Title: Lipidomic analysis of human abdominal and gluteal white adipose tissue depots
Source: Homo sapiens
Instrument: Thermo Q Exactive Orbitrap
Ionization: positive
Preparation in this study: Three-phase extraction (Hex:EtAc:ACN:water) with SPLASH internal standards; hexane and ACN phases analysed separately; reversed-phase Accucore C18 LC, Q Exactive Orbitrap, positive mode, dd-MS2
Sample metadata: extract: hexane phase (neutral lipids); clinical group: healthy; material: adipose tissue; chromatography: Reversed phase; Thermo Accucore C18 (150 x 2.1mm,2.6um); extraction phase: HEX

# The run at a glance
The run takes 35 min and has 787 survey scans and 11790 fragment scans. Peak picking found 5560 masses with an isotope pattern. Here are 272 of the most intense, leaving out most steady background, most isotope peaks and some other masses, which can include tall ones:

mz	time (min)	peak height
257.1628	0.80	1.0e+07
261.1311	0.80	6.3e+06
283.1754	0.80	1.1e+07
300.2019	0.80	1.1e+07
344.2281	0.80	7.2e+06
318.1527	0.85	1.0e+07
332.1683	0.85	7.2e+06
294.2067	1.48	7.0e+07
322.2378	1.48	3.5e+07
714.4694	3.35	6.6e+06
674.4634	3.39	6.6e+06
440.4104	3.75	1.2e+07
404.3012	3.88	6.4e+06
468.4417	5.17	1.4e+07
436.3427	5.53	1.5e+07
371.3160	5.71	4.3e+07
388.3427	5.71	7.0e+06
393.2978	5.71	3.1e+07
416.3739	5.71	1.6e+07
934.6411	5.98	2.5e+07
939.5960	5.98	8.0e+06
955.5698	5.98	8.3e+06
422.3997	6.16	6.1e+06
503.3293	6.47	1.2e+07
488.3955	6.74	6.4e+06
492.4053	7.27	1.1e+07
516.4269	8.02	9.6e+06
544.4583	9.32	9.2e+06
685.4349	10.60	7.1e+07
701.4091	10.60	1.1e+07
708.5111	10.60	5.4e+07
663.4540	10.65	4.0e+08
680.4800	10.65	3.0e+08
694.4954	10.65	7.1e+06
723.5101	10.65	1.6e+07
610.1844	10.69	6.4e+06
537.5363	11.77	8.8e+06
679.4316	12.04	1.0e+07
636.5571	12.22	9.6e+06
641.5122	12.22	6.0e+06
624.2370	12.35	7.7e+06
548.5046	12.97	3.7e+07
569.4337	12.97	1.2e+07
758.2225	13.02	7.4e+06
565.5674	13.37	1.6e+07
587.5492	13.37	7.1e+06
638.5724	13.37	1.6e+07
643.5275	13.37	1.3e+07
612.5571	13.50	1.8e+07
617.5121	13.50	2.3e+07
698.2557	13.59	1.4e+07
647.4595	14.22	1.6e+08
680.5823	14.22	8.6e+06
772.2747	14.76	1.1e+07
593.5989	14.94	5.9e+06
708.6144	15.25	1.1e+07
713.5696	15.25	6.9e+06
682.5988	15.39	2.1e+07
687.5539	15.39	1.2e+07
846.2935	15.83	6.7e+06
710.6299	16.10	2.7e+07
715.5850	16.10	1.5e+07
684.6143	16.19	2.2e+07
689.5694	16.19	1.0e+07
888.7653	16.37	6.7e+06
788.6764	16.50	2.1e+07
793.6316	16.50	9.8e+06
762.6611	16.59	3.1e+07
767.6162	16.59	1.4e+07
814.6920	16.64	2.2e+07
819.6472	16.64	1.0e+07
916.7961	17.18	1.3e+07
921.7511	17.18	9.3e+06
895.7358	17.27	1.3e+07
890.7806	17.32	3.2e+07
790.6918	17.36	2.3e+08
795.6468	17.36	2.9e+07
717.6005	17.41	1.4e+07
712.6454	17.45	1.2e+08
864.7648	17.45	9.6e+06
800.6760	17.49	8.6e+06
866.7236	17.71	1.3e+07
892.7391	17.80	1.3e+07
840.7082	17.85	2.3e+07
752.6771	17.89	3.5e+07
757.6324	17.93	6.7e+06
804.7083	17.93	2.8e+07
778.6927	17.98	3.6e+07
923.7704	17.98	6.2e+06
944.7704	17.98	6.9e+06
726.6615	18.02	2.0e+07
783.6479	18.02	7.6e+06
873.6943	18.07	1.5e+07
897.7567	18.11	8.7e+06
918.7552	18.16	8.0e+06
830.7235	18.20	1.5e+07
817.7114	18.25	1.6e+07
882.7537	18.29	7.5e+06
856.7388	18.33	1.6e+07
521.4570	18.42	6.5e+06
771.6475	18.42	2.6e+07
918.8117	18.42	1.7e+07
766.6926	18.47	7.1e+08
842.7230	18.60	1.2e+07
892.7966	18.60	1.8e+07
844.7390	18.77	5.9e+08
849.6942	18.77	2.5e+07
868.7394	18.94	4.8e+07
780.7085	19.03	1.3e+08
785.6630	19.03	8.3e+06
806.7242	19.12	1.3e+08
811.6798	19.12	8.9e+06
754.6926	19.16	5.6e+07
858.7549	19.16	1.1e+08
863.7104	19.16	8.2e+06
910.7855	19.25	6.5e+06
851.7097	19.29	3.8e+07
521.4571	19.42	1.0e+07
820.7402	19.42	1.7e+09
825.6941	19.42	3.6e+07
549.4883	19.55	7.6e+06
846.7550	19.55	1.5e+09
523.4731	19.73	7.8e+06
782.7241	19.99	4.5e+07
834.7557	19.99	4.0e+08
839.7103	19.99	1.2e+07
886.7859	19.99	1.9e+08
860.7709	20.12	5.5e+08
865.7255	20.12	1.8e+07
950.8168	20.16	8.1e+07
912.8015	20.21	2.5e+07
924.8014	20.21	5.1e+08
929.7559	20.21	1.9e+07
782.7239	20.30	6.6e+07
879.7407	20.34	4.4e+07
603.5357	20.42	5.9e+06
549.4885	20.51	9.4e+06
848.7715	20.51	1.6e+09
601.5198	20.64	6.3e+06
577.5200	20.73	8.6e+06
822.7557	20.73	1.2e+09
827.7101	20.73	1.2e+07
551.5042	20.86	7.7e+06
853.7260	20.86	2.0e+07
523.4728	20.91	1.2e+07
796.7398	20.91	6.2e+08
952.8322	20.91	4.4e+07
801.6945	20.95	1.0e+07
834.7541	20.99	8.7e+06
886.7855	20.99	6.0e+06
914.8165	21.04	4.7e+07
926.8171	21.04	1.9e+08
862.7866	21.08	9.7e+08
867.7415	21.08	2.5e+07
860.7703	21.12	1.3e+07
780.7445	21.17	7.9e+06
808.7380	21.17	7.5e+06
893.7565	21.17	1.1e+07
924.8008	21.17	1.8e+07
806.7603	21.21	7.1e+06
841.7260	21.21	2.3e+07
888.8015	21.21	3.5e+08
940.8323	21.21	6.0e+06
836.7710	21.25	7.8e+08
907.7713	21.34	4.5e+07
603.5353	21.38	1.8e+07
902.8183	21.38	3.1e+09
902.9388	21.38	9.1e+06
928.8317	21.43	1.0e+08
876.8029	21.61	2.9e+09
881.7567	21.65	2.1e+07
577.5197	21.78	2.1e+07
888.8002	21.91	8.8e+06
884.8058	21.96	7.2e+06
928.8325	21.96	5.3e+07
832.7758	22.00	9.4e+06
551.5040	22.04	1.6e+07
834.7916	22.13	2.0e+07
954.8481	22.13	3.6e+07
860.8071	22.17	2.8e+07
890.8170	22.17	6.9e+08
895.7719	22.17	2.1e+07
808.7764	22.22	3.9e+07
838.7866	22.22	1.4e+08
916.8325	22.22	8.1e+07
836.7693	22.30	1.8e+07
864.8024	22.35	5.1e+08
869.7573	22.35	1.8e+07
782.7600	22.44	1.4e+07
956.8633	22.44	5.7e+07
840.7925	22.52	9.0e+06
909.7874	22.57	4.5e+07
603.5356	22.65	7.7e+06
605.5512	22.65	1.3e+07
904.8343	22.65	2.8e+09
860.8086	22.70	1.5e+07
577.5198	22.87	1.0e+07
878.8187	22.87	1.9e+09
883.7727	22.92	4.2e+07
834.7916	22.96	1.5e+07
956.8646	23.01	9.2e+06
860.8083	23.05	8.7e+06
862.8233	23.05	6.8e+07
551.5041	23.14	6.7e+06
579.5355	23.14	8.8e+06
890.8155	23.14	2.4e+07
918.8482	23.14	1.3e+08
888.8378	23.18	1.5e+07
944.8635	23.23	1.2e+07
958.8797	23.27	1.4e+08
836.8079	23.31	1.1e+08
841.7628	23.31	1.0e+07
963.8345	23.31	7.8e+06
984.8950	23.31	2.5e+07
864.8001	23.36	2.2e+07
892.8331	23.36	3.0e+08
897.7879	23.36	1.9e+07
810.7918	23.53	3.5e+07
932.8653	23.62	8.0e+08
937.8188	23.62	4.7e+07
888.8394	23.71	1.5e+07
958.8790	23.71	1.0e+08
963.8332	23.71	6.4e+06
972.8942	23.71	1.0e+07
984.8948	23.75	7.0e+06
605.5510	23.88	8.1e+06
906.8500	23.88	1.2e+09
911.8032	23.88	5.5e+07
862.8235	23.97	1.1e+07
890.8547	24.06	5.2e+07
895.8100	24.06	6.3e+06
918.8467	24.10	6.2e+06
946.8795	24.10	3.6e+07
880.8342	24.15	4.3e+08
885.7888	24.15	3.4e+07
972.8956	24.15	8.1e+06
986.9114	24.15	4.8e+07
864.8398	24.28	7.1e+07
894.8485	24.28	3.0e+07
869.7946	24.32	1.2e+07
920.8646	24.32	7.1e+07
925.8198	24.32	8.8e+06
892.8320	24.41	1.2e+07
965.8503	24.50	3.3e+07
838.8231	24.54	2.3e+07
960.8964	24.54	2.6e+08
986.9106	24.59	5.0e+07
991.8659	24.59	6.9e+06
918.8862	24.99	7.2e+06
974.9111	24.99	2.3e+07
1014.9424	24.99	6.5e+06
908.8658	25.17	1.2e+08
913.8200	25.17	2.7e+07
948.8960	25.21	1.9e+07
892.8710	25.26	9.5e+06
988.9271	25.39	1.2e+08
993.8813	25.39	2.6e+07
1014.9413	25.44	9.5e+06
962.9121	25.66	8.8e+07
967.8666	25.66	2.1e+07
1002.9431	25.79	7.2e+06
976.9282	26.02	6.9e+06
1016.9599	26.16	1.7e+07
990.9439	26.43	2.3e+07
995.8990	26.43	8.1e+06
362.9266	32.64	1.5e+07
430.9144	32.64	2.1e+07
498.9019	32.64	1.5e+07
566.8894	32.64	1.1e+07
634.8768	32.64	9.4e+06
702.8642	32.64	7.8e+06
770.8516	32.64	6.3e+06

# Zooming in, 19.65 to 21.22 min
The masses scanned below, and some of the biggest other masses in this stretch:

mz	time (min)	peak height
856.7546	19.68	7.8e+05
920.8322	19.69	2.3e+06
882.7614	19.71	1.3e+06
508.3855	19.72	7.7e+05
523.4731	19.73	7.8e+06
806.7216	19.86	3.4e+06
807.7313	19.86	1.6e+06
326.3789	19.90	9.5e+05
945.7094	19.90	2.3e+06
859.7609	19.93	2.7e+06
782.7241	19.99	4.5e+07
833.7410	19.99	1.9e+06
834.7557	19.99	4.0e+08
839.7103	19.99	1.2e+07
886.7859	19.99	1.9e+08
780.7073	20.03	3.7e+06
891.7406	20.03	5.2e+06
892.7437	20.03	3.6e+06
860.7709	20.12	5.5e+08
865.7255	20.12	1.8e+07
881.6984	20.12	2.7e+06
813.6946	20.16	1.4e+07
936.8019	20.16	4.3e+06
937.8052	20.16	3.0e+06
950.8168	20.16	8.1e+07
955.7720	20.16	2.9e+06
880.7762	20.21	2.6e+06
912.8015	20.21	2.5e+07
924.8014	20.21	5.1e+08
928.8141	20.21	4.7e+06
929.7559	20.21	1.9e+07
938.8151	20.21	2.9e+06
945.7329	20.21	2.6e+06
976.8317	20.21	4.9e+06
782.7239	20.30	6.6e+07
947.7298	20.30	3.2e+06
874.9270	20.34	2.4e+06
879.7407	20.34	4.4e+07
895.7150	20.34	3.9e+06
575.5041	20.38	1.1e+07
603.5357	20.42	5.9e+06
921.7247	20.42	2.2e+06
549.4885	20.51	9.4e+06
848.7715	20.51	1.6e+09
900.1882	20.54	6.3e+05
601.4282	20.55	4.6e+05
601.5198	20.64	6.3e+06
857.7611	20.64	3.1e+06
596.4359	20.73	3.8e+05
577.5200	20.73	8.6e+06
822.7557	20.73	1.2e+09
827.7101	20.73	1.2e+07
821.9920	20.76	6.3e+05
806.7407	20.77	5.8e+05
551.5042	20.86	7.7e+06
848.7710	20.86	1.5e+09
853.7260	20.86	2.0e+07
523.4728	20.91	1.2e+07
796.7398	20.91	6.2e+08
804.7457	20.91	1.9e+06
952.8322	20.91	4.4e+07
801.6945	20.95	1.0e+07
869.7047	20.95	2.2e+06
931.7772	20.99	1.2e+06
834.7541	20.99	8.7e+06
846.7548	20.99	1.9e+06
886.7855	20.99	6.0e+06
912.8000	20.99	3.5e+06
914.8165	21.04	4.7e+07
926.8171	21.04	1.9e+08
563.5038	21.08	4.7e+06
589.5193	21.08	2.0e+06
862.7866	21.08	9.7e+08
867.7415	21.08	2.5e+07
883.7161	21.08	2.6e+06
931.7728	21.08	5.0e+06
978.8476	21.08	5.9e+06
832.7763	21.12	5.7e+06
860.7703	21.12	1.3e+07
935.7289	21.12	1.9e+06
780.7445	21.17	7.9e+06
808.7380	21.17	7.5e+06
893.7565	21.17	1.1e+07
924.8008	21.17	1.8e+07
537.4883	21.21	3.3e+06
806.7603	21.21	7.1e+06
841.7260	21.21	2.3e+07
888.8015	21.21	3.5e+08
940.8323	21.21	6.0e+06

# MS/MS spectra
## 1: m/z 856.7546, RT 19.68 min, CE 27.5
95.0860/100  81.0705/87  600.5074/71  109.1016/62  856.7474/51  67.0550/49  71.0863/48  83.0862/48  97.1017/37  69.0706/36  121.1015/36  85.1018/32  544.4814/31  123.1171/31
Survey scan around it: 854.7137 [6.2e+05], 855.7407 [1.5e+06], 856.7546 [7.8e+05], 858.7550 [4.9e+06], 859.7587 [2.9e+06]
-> By mass alone: 123.1171 C9H15+, 109.1016 C8H13+, 97.1017 C7H13+, 95.0860 C7H11+, 85.1018 C6H13+, 83.0862 C6H11+, 81.0705 C6H9+, 71.0863 C5H11+, 69.0706 C5H9+, 67.0550 C5H7+. No formula scored well. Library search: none.

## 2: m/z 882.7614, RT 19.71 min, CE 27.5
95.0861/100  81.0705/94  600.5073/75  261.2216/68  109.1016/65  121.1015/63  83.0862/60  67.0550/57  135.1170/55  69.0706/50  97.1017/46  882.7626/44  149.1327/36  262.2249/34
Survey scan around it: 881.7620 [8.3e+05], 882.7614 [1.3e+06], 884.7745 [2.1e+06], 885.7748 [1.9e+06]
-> By mass alone: 149.1327 C11H17+, 109.1016 C8H13+, 97.1017 C7H13+, 95.0861 C7H11+, 83.0862 C6H11+, 81.0705 C6H9+, 69.0706 C5H9+, 67.0550 C5H7+. No formula scored well. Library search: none.

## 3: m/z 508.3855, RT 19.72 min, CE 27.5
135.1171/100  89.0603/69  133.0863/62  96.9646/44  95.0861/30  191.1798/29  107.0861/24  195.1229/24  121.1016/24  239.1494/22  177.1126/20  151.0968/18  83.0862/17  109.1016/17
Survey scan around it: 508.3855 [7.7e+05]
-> Likely formula C26H50O8 ([M+NH4]+, ion C26H54NO8+).
Annotated peaks: 239.1494 C10H23O6+; 195.1229 C8H19O5+; 191.1798 C14H23+; 177.1126 C8H17O4+; 151.0968 C6H15O4+; 133.0863 C6H13O3+; 109.1016 C8H13+; 107.0861 C8H11+; 95.0861 C7H11+; 89.0603 C4H9O2+; 83.0862 C6H11+

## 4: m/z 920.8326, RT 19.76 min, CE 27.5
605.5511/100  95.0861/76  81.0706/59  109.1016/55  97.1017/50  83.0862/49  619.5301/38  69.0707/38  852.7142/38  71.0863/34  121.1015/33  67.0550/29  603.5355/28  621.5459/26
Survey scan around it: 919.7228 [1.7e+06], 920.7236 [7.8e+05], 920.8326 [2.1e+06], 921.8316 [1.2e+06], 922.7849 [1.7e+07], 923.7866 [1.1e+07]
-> Best ion formula, uncertain: C57H110NO7+.
Annotated peaks: 621.5459 C39H73O5+; 619.5301 C39H71O5+; 605.5511 C39H73O4+; 603.5355 C39H71O4+; 109.1016 C8H13+; 97.1017 C7H13+; 95.0861 C7H11+; 83.0862 C6H11+; 81.0706 C6H9+; 71.0863 C5H11+; 69.0707 C5H9+; 67.0550 C5H7+

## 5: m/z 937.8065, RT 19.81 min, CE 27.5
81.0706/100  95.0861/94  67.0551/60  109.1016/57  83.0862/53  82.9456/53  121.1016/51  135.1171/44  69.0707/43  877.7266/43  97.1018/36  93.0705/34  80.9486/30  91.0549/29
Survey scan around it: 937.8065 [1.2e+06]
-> Ion formula C60H106NO6+; adduct and structure open. Likely class: Glycerolipids. What was isolated is the M+1 isotope of that ion.

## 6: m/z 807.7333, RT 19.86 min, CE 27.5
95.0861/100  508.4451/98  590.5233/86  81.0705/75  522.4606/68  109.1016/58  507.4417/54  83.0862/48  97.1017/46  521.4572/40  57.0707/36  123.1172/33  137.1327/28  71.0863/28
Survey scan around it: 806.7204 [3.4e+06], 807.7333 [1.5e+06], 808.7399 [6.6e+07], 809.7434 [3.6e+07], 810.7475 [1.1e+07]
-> By mass alone: 137.1327 C10H17+, 123.1172 C9H15+, 109.1016 C8H13+, 97.1017 C7H13+, 95.0861 C7H11+, 83.0862 C6H11+, 81.0705 C6H9+, 71.0863 C5H11+. No formula scored well. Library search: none.

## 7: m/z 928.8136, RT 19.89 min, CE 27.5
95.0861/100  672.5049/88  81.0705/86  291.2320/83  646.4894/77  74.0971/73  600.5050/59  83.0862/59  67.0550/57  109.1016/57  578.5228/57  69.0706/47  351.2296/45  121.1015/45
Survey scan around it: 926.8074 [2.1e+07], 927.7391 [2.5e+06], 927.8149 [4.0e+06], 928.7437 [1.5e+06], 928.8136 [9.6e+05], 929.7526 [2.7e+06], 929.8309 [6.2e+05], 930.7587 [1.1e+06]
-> By mass alone: 109.1016 C8H13+, 95.0861 C7H11+, 83.0862 C6H11+, 81.0705 C6H9+, 74.0971 C4H12N+, 69.0706 C5H9+, 67.0550 C5H7+. No formula scored well. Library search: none. The spectrum may be mixed.

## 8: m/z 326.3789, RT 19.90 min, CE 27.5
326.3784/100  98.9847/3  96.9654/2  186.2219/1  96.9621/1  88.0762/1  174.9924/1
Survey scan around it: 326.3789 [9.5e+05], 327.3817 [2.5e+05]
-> Best ion formula, uncertain: C22H48N+.

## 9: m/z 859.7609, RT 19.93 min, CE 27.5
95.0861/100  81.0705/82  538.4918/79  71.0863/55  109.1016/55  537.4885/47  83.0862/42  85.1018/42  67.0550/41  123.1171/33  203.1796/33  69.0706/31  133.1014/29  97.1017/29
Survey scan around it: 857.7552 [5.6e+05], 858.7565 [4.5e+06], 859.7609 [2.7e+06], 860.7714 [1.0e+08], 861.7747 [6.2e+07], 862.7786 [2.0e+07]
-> Best ion formula, uncertain: C54H100NO6+.

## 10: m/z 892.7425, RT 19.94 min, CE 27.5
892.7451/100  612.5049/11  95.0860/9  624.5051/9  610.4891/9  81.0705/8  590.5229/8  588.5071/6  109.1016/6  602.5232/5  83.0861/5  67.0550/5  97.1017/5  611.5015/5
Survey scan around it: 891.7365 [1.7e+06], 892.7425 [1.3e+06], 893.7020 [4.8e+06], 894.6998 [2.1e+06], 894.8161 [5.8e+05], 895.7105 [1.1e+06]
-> Best ion formula, uncertain: C56H100NaO6+. Likely class: Glycerolipids. What was isolated is the M+1 isotope of that ion.

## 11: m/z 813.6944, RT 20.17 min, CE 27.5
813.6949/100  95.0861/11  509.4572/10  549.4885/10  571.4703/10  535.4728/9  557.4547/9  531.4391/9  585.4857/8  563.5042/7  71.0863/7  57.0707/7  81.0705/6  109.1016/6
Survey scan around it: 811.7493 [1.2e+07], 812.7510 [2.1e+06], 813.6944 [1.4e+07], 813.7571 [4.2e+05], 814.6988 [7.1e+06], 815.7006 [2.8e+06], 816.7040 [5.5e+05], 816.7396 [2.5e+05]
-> Best ion formula, uncertain: C50H94NaO6+.
Annotated peaks: 813.6949 precursor; 585.4857 C36H66NaO4+; 571.4703 C35H64NaO4+; 557.4547 C34H62NaO4+; 531.4391 C32H60NaO4+; 109.1016 C8H13+; 95.0861 C7H11+; 81.0705 C6H9+; 71.0863 C5H11+; 57.0707 C4H9+

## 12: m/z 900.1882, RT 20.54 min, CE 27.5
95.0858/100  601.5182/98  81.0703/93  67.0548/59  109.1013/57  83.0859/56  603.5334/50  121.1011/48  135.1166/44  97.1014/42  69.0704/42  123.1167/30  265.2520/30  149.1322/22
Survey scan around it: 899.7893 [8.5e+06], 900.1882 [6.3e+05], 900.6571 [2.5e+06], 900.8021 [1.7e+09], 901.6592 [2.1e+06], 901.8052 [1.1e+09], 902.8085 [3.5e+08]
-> By mass alone: 109.1013 C8H13+, 97.1014 C7H13+, 95.0858 C7H11+, 83.0859 C6H11+, 81.0703 C6H9+, 69.0704 C5H9+, 67.0548 C5H7+. No formula scored well. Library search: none. The spectrum may be mixed.

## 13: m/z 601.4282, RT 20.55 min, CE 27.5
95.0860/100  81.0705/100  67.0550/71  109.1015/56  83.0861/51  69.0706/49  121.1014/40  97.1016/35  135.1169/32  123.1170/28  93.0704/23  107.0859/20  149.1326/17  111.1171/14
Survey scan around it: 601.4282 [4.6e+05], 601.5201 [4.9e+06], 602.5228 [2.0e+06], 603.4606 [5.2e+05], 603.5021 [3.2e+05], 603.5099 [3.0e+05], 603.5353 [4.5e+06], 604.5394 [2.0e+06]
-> By mass alone: 149.1326 C11H17+, 123.1170 C9H15+, 111.1171 C8H15+, 109.1015 C8H13+, 107.0859 C8H11+, 97.1016 C7H13+, 95.0860 C7H11+, 93.0704 C7H9+, 83.0861 C6H11+, 81.0705 C6H9+, 69.0706 C5H9+, 67.0550 C5H7+. No formula scored well. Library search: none. The spectrum may be mixed.

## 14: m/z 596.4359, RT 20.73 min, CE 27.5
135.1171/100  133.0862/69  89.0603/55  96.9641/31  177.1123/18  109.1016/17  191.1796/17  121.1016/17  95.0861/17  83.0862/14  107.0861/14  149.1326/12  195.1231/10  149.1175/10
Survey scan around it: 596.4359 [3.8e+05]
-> Best ion formula, uncertain: C30H62NO10+.
Annotated peaks: 195.1231 C8H19O5+; 191.1796 C14H23+; 177.1123 C8H17O4+; 149.1326 C11H17+; 149.1175 C7H17O3+; 133.0862 C6H13O3+; 109.1016 C8H13+; 107.0861 C8H11+; 95.0861 C7H11+; 89.0603 C4H9O2+; 83.0862 C6H11+

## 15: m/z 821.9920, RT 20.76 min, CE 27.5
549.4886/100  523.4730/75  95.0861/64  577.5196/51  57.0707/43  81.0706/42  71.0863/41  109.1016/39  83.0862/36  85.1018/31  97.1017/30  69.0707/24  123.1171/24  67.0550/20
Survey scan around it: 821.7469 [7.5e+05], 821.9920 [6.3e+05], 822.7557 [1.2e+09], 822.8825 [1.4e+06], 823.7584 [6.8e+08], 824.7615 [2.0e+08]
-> By mass alone: 123.1171 C9H15+, 109.1016 C8H13+, 97.1017 C7H13+, 95.0861 C7H11+, 85.1018 C6H13+, 83.0862 C6H11+, 81.0706 C6H9+, 71.0863 C5H11+, 69.0707 C5H9+, 67.0550 C5H7+. No formula scored well. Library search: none. The spectrum may be mixed.

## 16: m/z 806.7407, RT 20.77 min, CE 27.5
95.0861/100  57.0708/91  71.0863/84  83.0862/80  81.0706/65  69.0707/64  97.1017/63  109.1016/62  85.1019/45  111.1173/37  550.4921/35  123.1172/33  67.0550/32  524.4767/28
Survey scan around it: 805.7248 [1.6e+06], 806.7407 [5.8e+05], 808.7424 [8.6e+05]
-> By mass alone: 123.1172 C9H15+, 111.1173 C8H15+, 109.1016 C8H13+, 97.1017 C7H13+, 95.0861 C7H11+, 85.1019 C6H13+, 83.0862 C6H11+, 81.0706 C6H9+, 71.0863 C5H11+, 69.0707 C5H9+, 67.0550 C5H7+. No formula scored well. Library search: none.

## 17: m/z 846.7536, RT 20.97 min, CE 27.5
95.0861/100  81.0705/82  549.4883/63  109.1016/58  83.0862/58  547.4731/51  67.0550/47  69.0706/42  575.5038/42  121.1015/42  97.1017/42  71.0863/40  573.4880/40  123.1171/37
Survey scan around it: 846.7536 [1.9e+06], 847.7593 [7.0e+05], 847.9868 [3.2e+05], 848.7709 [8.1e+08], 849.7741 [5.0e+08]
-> Level 3: TG 50:3 | C53H96O6 | [M+NH4]+.
Annotated peaks: 575.5038 C37H67O4+; 573.4880 C37H65O4+; 549.4883 C35H65O4+; 547.4731 C35H63O4+; 123.1171 C9H15+; 109.1016 C8H13+; 97.1017 C7H13+; 95.0861 C7H11+; 83.0862 C6H11+; 81.0705 C6H9+; 71.0863 C5H11+; 69.0706 C5H9+; 67.0550 C5H7+

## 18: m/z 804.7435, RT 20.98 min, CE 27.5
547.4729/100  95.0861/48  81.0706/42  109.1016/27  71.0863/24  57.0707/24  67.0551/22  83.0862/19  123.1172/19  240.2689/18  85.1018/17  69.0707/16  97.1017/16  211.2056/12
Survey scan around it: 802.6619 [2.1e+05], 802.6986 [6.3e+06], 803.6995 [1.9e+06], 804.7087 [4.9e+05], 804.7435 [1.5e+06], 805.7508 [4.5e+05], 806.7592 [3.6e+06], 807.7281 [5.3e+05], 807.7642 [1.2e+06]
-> Best ion formula, uncertain: C51H98NO5+.
Annotated peaks: 547.4729 C35H63O4+; 240.2689 C16H34N+; 211.2056 C14H27O+; 123.1172 C9H15+; 109.1016 C8H13+; 97.1017 C7H13+; 95.0861 C7H11+; 85.1018 C6H13+; 83.0862 C6H11+; 81.0706 C6H9+; 71.0863 C5H11+; 69.0707 C5H9+; 67.0551 C5H7+; 57.0707 C4H9+

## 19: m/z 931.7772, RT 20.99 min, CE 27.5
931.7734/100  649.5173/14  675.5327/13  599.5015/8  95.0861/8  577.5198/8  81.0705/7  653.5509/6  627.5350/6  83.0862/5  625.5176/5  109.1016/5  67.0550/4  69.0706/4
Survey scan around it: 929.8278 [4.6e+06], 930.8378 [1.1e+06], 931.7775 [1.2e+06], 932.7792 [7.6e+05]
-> Likely formula C59H104O6 ([M+Na]+, ion C59H104NaO6+). Likely class: Glycerolipids.
Annotated peaks: 931.7734 precursor; 675.5327 C43H72NaO4+; 649.5173 C41H70NaO4+; 625.5176 C39H70NaO4+; 599.5015 C37H68NaO4+; 109.1016 C8H13+; 95.0861 C7H11+; 83.0862 C6H11+; 81.0705 C6H9+; 69.0706 C5H9+; 67.0550 C5H7+

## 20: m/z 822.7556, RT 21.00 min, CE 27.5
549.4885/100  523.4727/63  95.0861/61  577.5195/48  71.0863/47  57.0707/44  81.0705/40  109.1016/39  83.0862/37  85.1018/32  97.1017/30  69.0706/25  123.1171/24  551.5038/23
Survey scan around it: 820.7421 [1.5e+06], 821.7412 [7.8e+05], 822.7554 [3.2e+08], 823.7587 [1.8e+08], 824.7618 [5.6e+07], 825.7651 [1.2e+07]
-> triacylglycerol; TG 48:1; C51H96O6; [M+NH4]+. Sum composition; the individual chains are not resolved.
Annotated peaks: 577.5195 C37H69O4+; 551.5038 C35H67O4+; 549.4885 C35H65O4+; 523.4727 C33H63O4+; 123.1171 C9H15+; 109.1016 C8H13+; 97.1017 C7H13+; 95.0861 C7H11+; 85.1018 C6H13+; 83.0862 C6H11+; 81.0705 C6H9+; 71.0863 C5H11+; 69.0706 C5H9+; 57.0707 C4H9+

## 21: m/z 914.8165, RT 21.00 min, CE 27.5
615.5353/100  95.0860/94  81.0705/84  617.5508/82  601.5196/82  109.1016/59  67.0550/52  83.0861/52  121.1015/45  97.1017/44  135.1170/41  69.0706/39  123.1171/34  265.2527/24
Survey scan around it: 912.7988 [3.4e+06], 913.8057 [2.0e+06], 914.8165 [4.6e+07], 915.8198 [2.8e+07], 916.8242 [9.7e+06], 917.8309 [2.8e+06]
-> Level 3: TG 55:4 | C58H104O6 | [M+NH4]+.
Annotated peaks: 617.5508 C40H73O4+; 615.5353 C40H71O4+; 601.5196 C39H69O4+; 265.2527 C18H33O+; 123.1171 C9H15+; 109.1016 C8H13+; 97.1017 C7H13+; 95.0860 C7H11+; 83.0861 C6H11+; 81.0705 C6H9+; 69.0706 C5H9+; 67.0550 C5H7+

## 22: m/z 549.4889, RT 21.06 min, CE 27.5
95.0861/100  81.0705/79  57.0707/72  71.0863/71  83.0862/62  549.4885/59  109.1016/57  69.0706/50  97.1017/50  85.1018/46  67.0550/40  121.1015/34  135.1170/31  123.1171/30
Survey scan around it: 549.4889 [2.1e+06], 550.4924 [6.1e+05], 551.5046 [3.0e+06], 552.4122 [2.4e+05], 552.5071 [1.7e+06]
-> Likely formula C35H66O5 ([M+H-H2O]+, ion C35H65O4+). Likely class: Glycerolipids.
Annotated peaks: 549.4885 precursor; 123.1171 C9H15+; 109.1016 C8H13+; 97.1017 C7H13+; 95.0861 C7H11+; 85.1018 C6H13+; 83.0862 C6H11+; 81.0705 C6H9+; 71.0863 C5H11+; 69.0706 C5H9+; 67.0550 C5H7+; 57.0707 C4H9+

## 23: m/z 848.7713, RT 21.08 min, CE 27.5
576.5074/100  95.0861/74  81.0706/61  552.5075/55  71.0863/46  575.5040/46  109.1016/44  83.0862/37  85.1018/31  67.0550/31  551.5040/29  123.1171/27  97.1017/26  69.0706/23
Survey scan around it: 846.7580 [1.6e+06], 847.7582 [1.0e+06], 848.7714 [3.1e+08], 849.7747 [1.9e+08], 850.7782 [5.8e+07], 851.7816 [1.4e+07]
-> [M+NH4]+ of TG 50:2, C53H98O6 (rule-based lipid annotation).
Annotated peaks: 575.5040 C37H67O4+; 551.5040 C35H67O4+; 123.1171 C9H15+; 109.1016 C8H13+; 97.1017 C7H13+; 95.0861 C7H11+; 85.1018 C6H13+; 83.0862 C6H11+; 81.0706 C6H9+; 71.0863 C5H11+; 69.0706 C5H9+; 67.0550 C5H7+

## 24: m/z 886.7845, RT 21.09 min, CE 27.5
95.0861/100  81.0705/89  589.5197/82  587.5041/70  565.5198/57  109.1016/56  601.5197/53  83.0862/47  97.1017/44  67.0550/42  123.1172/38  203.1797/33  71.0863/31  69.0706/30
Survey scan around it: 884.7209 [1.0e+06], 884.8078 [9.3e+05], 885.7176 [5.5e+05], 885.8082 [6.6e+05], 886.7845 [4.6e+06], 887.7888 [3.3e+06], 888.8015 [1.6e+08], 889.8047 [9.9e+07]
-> Lipid: TG 53:4 (C56H100O6, [M+NH4]+).
Annotated peaks: 601.5197 C39H69O4+; 589.5197 C38H69O4+; 587.5041 C38H67O4+; 565.5198 C36H69O4+; 203.1797 C15H23+; 123.1172 C9H15+; 109.1016 C8H13+; 97.1017 C7H13+; 95.0861 C7H11+; 83.0862 C6H11+; 81.0705 C6H9+; 71.0863 C5H11+; 69.0706 C5H9+; 67.0550 C5H7+

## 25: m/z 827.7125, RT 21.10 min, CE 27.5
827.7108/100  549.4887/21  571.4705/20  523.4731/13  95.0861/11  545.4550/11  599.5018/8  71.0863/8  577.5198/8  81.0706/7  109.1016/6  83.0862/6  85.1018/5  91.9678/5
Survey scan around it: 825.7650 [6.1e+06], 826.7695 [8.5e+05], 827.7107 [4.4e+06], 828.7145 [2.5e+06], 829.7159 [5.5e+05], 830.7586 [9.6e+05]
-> Appears at about the same time as scan 20, and the two masses fit one molecule, C51H96O6, as [M+NH4]+ there and [M+Na]+ here. That would make the ion C51H96NaO6+.
Annotated peaks: 827.7108 precursor; 599.5018 C37H68NaO4+; 571.4705 C35H64NaO4+; 545.4550 C33H62NaO4+; 109.1016 C8H13+; 95.0861 C7H11+; 85.1018 C6H13+; 83.0862 C6H11+; 81.0706 C6H9+; 71.0863 C5H11+

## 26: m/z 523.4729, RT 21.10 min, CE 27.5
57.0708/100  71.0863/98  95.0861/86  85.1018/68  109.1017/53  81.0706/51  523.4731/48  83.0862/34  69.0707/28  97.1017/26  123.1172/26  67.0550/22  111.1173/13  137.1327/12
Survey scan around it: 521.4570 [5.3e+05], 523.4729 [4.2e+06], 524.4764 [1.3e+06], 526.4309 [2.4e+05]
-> Likely formula C33H64O5 ([M+H-H2O]+, ion C33H63O4+). Likely class: Glycerolipids.
Annotated peaks: 523.4731 precursor; 137.1327 C10H17+; 123.1172 C9H15+; 111.1173 C8H15+; 109.1017 C8H13+; 97.1017 C7H13+; 95.0861 C7H11+; 85.1018 C6H13+; 83.0862 C6H11+; 81.0706 C6H9+; 71.0863 C5H11+; 69.0707 C5H9+; 67.0550 C5H7+; 57.0708 C4H9+

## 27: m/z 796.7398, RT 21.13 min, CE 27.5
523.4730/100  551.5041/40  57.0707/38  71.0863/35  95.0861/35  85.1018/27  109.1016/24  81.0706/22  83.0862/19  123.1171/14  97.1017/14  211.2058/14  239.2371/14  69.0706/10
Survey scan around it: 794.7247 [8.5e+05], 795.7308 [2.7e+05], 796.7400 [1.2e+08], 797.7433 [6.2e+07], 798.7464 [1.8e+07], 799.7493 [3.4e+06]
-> triacylglycerol; TG 46:0; C49H94O6; [M+NH4]+. Only the total of carbons and double bonds is known.
Annotated peaks: 551.5041 C35H67O4+; 523.4730 C33H63O4+; 239.2371 C16H31O+; 211.2058 C14H27O+; 123.1171 C9H15+; 109.1016 C8H13+; 97.1017 C7H13+; 95.0861 C7H11+; 85.1018 C6H13+; 83.0862 C6H11+; 81.0706 C6H9+; 71.0863 C5H11+; 69.0706 C5H9+; 57.0707 C4H9+

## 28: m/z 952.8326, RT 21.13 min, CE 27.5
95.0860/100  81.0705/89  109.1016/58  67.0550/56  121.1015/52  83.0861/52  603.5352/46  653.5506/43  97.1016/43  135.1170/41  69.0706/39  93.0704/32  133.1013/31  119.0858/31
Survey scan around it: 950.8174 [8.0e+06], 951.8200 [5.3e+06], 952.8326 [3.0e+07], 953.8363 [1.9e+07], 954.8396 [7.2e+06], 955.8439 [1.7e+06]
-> [M+NH4]+ of TG 58:6, C61H106O6 (rule-based lipid annotation).
Annotated peaks: 603.5352 C39H71O4+; 133.1013 C10H13+; 119.0858 C9H11+; 109.1016 C8H13+; 97.1016 C7H13+; 95.0860 C7H11+; 93.0704 C7H9+; 83.0861 C6H11+; 81.0705 C6H9+; 69.0706 C5H9+; 67.0550 C5H7+

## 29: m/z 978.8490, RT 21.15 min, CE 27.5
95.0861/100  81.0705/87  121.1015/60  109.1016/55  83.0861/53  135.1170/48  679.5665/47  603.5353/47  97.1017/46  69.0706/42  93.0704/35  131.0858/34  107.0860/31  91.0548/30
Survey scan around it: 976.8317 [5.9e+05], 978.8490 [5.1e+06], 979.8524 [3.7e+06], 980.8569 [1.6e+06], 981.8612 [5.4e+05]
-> Level 3: TG 60:7 | C63H108O6 | [M+NH4]+.
Annotated peaks: 679.5665 C45H75O4+; 603.5353 C39H71O4+; 131.0858 C10H11+; 109.1016 C8H13+; 107.0860 C8H11+; 97.1017 C7H13+; 95.0861 C7H11+; 93.0704 C7H9+; 91.0548 C7H7+; 83.0861 C6H11+; 81.0705 C6H9+; 69.0706 C5H9+

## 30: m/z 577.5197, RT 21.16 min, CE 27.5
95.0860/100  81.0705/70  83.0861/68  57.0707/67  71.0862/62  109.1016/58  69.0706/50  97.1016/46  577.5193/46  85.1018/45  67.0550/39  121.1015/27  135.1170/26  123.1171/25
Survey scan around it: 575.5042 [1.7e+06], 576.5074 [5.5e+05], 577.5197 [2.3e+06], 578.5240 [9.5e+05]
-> Comes out with scan 20, which has this ion among its fragments, so it may be a piece broken off in the ion source. Without that clue: Ion formula C37H69O4+; adduct and structure open. Likely class: Glycerolipids.
Annotated peaks: 577.5193 precursor; 123.1171 C9H15+; 109.1016 C8H13+; 97.1016 C7H13+; 95.0860 C7H11+; 85.1018 C6H13+; 83.0861 C6H11+; 81.0705 C6H9+; 71.0862 C5H11+; 69.0706 C5H9+; 67.0550 C5H7+; 57.0707 C4H9+

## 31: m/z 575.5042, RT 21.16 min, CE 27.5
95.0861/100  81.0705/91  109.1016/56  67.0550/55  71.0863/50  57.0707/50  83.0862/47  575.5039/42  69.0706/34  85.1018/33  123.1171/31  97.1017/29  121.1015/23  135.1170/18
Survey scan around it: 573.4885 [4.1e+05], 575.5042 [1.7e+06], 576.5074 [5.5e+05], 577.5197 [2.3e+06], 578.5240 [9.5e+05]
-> Ion formula C37H67O4+; adduct and structure open. Likely class: Glycerolipids.
Annotated peaks: 575.5039 precursor; 123.1171 C9H15+; 109.1016 C8H13+; 97.1017 C7H13+; 95.0861 C7H11+; 85.1018 C6H13+; 83.0862 C6H11+; 81.0705 C6H9+; 71.0863 C5H11+; 69.0706 C5H9+; 67.0550 C5H7+; 57.0707 C4H9+

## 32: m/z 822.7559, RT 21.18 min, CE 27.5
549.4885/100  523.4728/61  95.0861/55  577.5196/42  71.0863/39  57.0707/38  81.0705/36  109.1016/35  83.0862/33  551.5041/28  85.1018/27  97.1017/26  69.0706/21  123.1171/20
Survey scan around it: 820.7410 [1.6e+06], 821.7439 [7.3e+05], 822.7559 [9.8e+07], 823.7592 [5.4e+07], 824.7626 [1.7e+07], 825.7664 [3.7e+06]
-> Lipid: TG 48:1 (C51H96O6, [M+NH4]+).
Annotated peaks: 577.5196 C37H69O4+; 551.5041 C35H67O4+; 549.4885 C35H65O4+; 523.4728 C33H63O4+; 123.1171 C9H15+; 109.1016 C8H13+; 97.1017 C7H13+; 95.0861 C7H11+; 85.1018 C6H13+; 83.0862 C6H11+; 81.0705 C6H9+; 71.0863 C5H11+; 69.0706 C5H9+; 57.0707 C4H9+

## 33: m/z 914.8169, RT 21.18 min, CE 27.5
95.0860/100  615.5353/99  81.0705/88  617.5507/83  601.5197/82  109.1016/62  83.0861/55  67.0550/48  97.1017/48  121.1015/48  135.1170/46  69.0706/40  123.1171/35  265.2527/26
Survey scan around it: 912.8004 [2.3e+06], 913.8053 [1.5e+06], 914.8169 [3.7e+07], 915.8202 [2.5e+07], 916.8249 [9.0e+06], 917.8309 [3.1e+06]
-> [M+NH4]+ of TG 55:4, C58H104O6 (rule-based lipid annotation).
Annotated peaks: 617.5507 C40H73O4+; 615.5353 C40H71O4+; 601.5197 C39H69O4+; 265.2527 C18H33O+; 123.1171 C9H15+; 109.1016 C8H13+; 97.1017 C7H13+; 95.0860 C7H11+; 83.0861 C6H11+; 81.0705 C6H9+; 69.0706 C5H9+; 67.0550 C5H7+

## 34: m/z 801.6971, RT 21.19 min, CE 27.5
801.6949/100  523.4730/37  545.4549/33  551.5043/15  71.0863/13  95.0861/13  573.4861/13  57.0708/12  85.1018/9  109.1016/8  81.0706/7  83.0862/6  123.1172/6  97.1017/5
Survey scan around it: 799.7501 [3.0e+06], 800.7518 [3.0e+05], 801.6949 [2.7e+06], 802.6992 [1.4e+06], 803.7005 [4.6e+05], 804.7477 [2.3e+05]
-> Elutes with scan 27, and together they fit one molecule, C49H94O6, as [M+NH4]+ there and [M+Na]+ here. The ion is then C49H94NaO6+.
Annotated peaks: 801.6949 precursor; 573.4861 C35H66NaO4+; 545.4549 C33H62NaO4+; 123.1172 C9H15+; 109.1016 C8H13+; 97.1017 C7H13+; 95.0861 C7H11+; 85.1018 C6H13+; 83.0862 C6H11+; 81.0706 C6H9+; 71.0863 C5H11+; 57.0708 C4H9+

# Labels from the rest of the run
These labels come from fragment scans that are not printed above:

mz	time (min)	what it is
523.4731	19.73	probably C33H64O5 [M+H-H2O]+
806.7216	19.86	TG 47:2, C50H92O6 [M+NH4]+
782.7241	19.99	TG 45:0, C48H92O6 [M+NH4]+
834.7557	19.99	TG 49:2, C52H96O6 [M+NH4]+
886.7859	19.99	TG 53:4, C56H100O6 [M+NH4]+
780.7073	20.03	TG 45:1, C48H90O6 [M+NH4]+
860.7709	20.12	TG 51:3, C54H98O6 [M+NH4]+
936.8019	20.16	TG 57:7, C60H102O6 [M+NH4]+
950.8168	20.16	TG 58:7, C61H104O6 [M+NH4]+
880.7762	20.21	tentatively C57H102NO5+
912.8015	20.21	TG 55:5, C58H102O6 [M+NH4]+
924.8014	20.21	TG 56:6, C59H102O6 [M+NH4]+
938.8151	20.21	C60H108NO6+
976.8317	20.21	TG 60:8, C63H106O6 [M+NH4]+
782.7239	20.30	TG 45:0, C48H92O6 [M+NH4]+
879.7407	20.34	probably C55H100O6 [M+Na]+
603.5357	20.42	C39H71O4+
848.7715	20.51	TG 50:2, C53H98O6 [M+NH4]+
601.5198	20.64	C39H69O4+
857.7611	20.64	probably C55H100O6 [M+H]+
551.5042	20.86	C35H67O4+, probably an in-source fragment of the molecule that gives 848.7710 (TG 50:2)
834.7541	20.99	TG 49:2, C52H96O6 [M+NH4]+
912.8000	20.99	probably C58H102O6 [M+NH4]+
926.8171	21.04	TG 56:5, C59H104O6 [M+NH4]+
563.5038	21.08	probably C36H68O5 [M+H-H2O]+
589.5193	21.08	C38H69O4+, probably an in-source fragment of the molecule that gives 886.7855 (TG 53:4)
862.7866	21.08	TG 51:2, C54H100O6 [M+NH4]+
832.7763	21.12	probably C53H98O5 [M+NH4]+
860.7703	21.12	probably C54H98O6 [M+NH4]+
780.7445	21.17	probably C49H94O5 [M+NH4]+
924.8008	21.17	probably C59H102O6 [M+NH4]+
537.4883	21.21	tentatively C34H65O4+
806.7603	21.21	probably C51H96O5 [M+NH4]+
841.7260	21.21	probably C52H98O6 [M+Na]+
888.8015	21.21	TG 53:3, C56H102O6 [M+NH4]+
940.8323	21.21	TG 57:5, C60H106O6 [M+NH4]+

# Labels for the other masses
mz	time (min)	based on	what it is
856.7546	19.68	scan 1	not assigned
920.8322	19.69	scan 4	tentatively C57H110NO7+
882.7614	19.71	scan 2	not assigned
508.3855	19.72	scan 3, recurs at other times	probably C26H50O8 [M+NH4]+ (perhaps background, or a peak's tail)
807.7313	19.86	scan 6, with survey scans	probably an isotope peak of 806.7216
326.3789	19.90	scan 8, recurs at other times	tentatively C22H48N+ (perhaps background, or a peak's tail)
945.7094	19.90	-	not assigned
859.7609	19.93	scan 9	perhaps an isotope peak of C54H100NO6+
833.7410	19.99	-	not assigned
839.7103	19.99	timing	probably [M+Na]+ of the molecule that gives 834.7557 (TG 49:2)
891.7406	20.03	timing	probably [M+Na]+ of the molecule that gives 886.7859 (TG 53:4)
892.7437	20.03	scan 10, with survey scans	probably an isotope peak of 891.7406
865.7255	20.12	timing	probably [M+Na]+ of the molecule that gives 860.7709 (TG 51:3)
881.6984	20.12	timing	probably [M+K]+ of the molecule that gives 860.7709 (TG 51:3)
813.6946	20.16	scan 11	tentatively C50H94NaO6+
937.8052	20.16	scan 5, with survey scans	probably an isotope peak of 936.8019
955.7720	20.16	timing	probably [M+Na]+ of the molecule that gives 950.8168 (TG 58:7)
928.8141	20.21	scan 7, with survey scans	probably an isotope peak of 924.8014
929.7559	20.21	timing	probably [M+Na]+ of the molecule that gives 924.8014 (TG 56:6)
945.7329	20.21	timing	probably [M+K]+ of the molecule that gives 924.8014 (TG 56:6)
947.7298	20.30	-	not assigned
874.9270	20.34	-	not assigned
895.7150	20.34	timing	probably [M+K]+ of the molecule that gives 879.7407 (C55H100O6)
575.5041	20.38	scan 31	C37H67O4+
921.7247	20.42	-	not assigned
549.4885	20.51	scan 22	probably C35H66O5 [M+H-H2O]+
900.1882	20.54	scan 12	not assigned
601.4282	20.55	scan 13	not assigned
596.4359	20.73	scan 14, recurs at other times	tentatively C30H62NO10+ (perhaps background, or a peak's tail)
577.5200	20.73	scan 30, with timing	C37H69O4+, probably an in-source fragment of the molecule that gives 822.7557 (TG 48:1)
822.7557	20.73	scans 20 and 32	TG 48:1, C51H96O6 [M+NH4]+
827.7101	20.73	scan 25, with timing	probably [M+Na]+ of the molecule that gives 822.7557 (TG 48:1)
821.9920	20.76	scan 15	not assigned
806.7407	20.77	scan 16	not assigned
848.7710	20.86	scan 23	TG 50:2, C53H98O6 [M+NH4]+
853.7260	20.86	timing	probably [M+Na]+ of the molecule that gives 848.7710 (TG 50:2)
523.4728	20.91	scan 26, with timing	C33H63O4+, probably an in-source fragment of the molecule that gives 796.7398 (TG 46:0)
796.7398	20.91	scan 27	TG 46:0, C49H94O6 [M+NH4]+
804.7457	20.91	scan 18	tentatively C51H98NO5+
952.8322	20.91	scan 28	TG 58:6, C61H106O6 [M+NH4]+
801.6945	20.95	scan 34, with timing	probably [M+Na]+ of the molecule that gives 796.7398 (TG 46:0)
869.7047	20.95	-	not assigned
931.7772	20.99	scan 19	probably C59H104O6 [M+Na]+
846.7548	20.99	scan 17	TG 50:3, C53H96O6 [M+NH4]+
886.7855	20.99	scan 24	TG 53:4, C56H100O6 [M+NH4]+
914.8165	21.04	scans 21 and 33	TG 55:4, C58H104O6 [M+NH4]+
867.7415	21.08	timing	probably [M+Na]+ of the molecule that gives 862.7866 (TG 51:2)
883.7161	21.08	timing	probably [M+K]+ of the molecule that gives 862.7866 (TG 51:2)
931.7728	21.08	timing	probably [M+Na]+ of the molecule that gives 926.8171 (TG 56:5)
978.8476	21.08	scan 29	TG 60:7, C63H108O6 [M+NH4]+
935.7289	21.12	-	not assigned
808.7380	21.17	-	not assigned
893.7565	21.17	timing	probably [M+Na]+ of the molecule that gives 888.8015 (TG 53:3)

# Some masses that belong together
- At 19.99 min, 2 masses probably come from one molecule, TG 49:2 (C52H96O6): 834.7557 [M+NH4]+ and 839.7103 [M+Na]+.
- At 19.99 min, 2 masses probably come from one molecule, TG 53:4 (C56H100O6): 886.7859 [M+NH4]+ and 891.7406 [M+Na]+.
- At 20.12 min, 3 masses probably come from one molecule, TG 51:3 (C54H98O6): 860.7709 [M+NH4]+, 865.7255 [M+Na]+ and 881.6984 [M+K]+.
- At 20.16 min, 2 masses probably come from one molecule, TG 58:7 (C61H104O6): 950.8168 [M+NH4]+ and 955.7720 [M+Na]+.
- At 20.21 min, 3 masses probably come from one molecule, TG 56:6 (C59H102O6): 924.8014 [M+NH4]+, 929.7559 [M+Na]+ and 945.7329 [M+K]+.
- At 20.34 min, 2 masses probably come from one molecule, C55H100O6: 879.7407 [M+Na]+ and 895.7150 [M+K]+.
- At 20.73 min, 3 masses probably come from one molecule, TG 48:1 (C51H96O6): 822.7557 [M+NH4]+, 827.7101 [M+Na]+ and 577.5200 fragment.
- At 20.86 min, 3 masses probably come from one molecule, TG 50:2 (C53H98O6): 848.7710 [M+NH4]+, 853.7260 [M+Na]+ and 551.5042 fragment.
- At 20.91 min, 3 masses probably come from one molecule, TG 46:0 (C49H94O6): 796.7398 [M+NH4]+, 801.6945 [M+Na]+ and 523.4728 fragment.
- At 20.99 min, 2 masses probably come from one molecule, TG 53:4 (C56H100O6): 886.7855 [M+NH4]+ and 589.5193 fragment.
- At 21.04 min, 2 masses probably come from one molecule, TG 56:5 (C59H104O6): 926.8171 [M+NH4]+ and 931.7728 [M+Na]+.
- At 21.08 min, 3 masses probably come from one molecule, TG 51:2 (C54H100O6): 862.7866 [M+NH4]+, 867.7415 [M+Na]+ and 883.7161 [M+K]+.
- At 21.21 min, 2 masses probably come from one molecule, TG 53:3 (C56H102O6): 888.8015 [M+NH4]+ and 893.7565 [M+Na]+.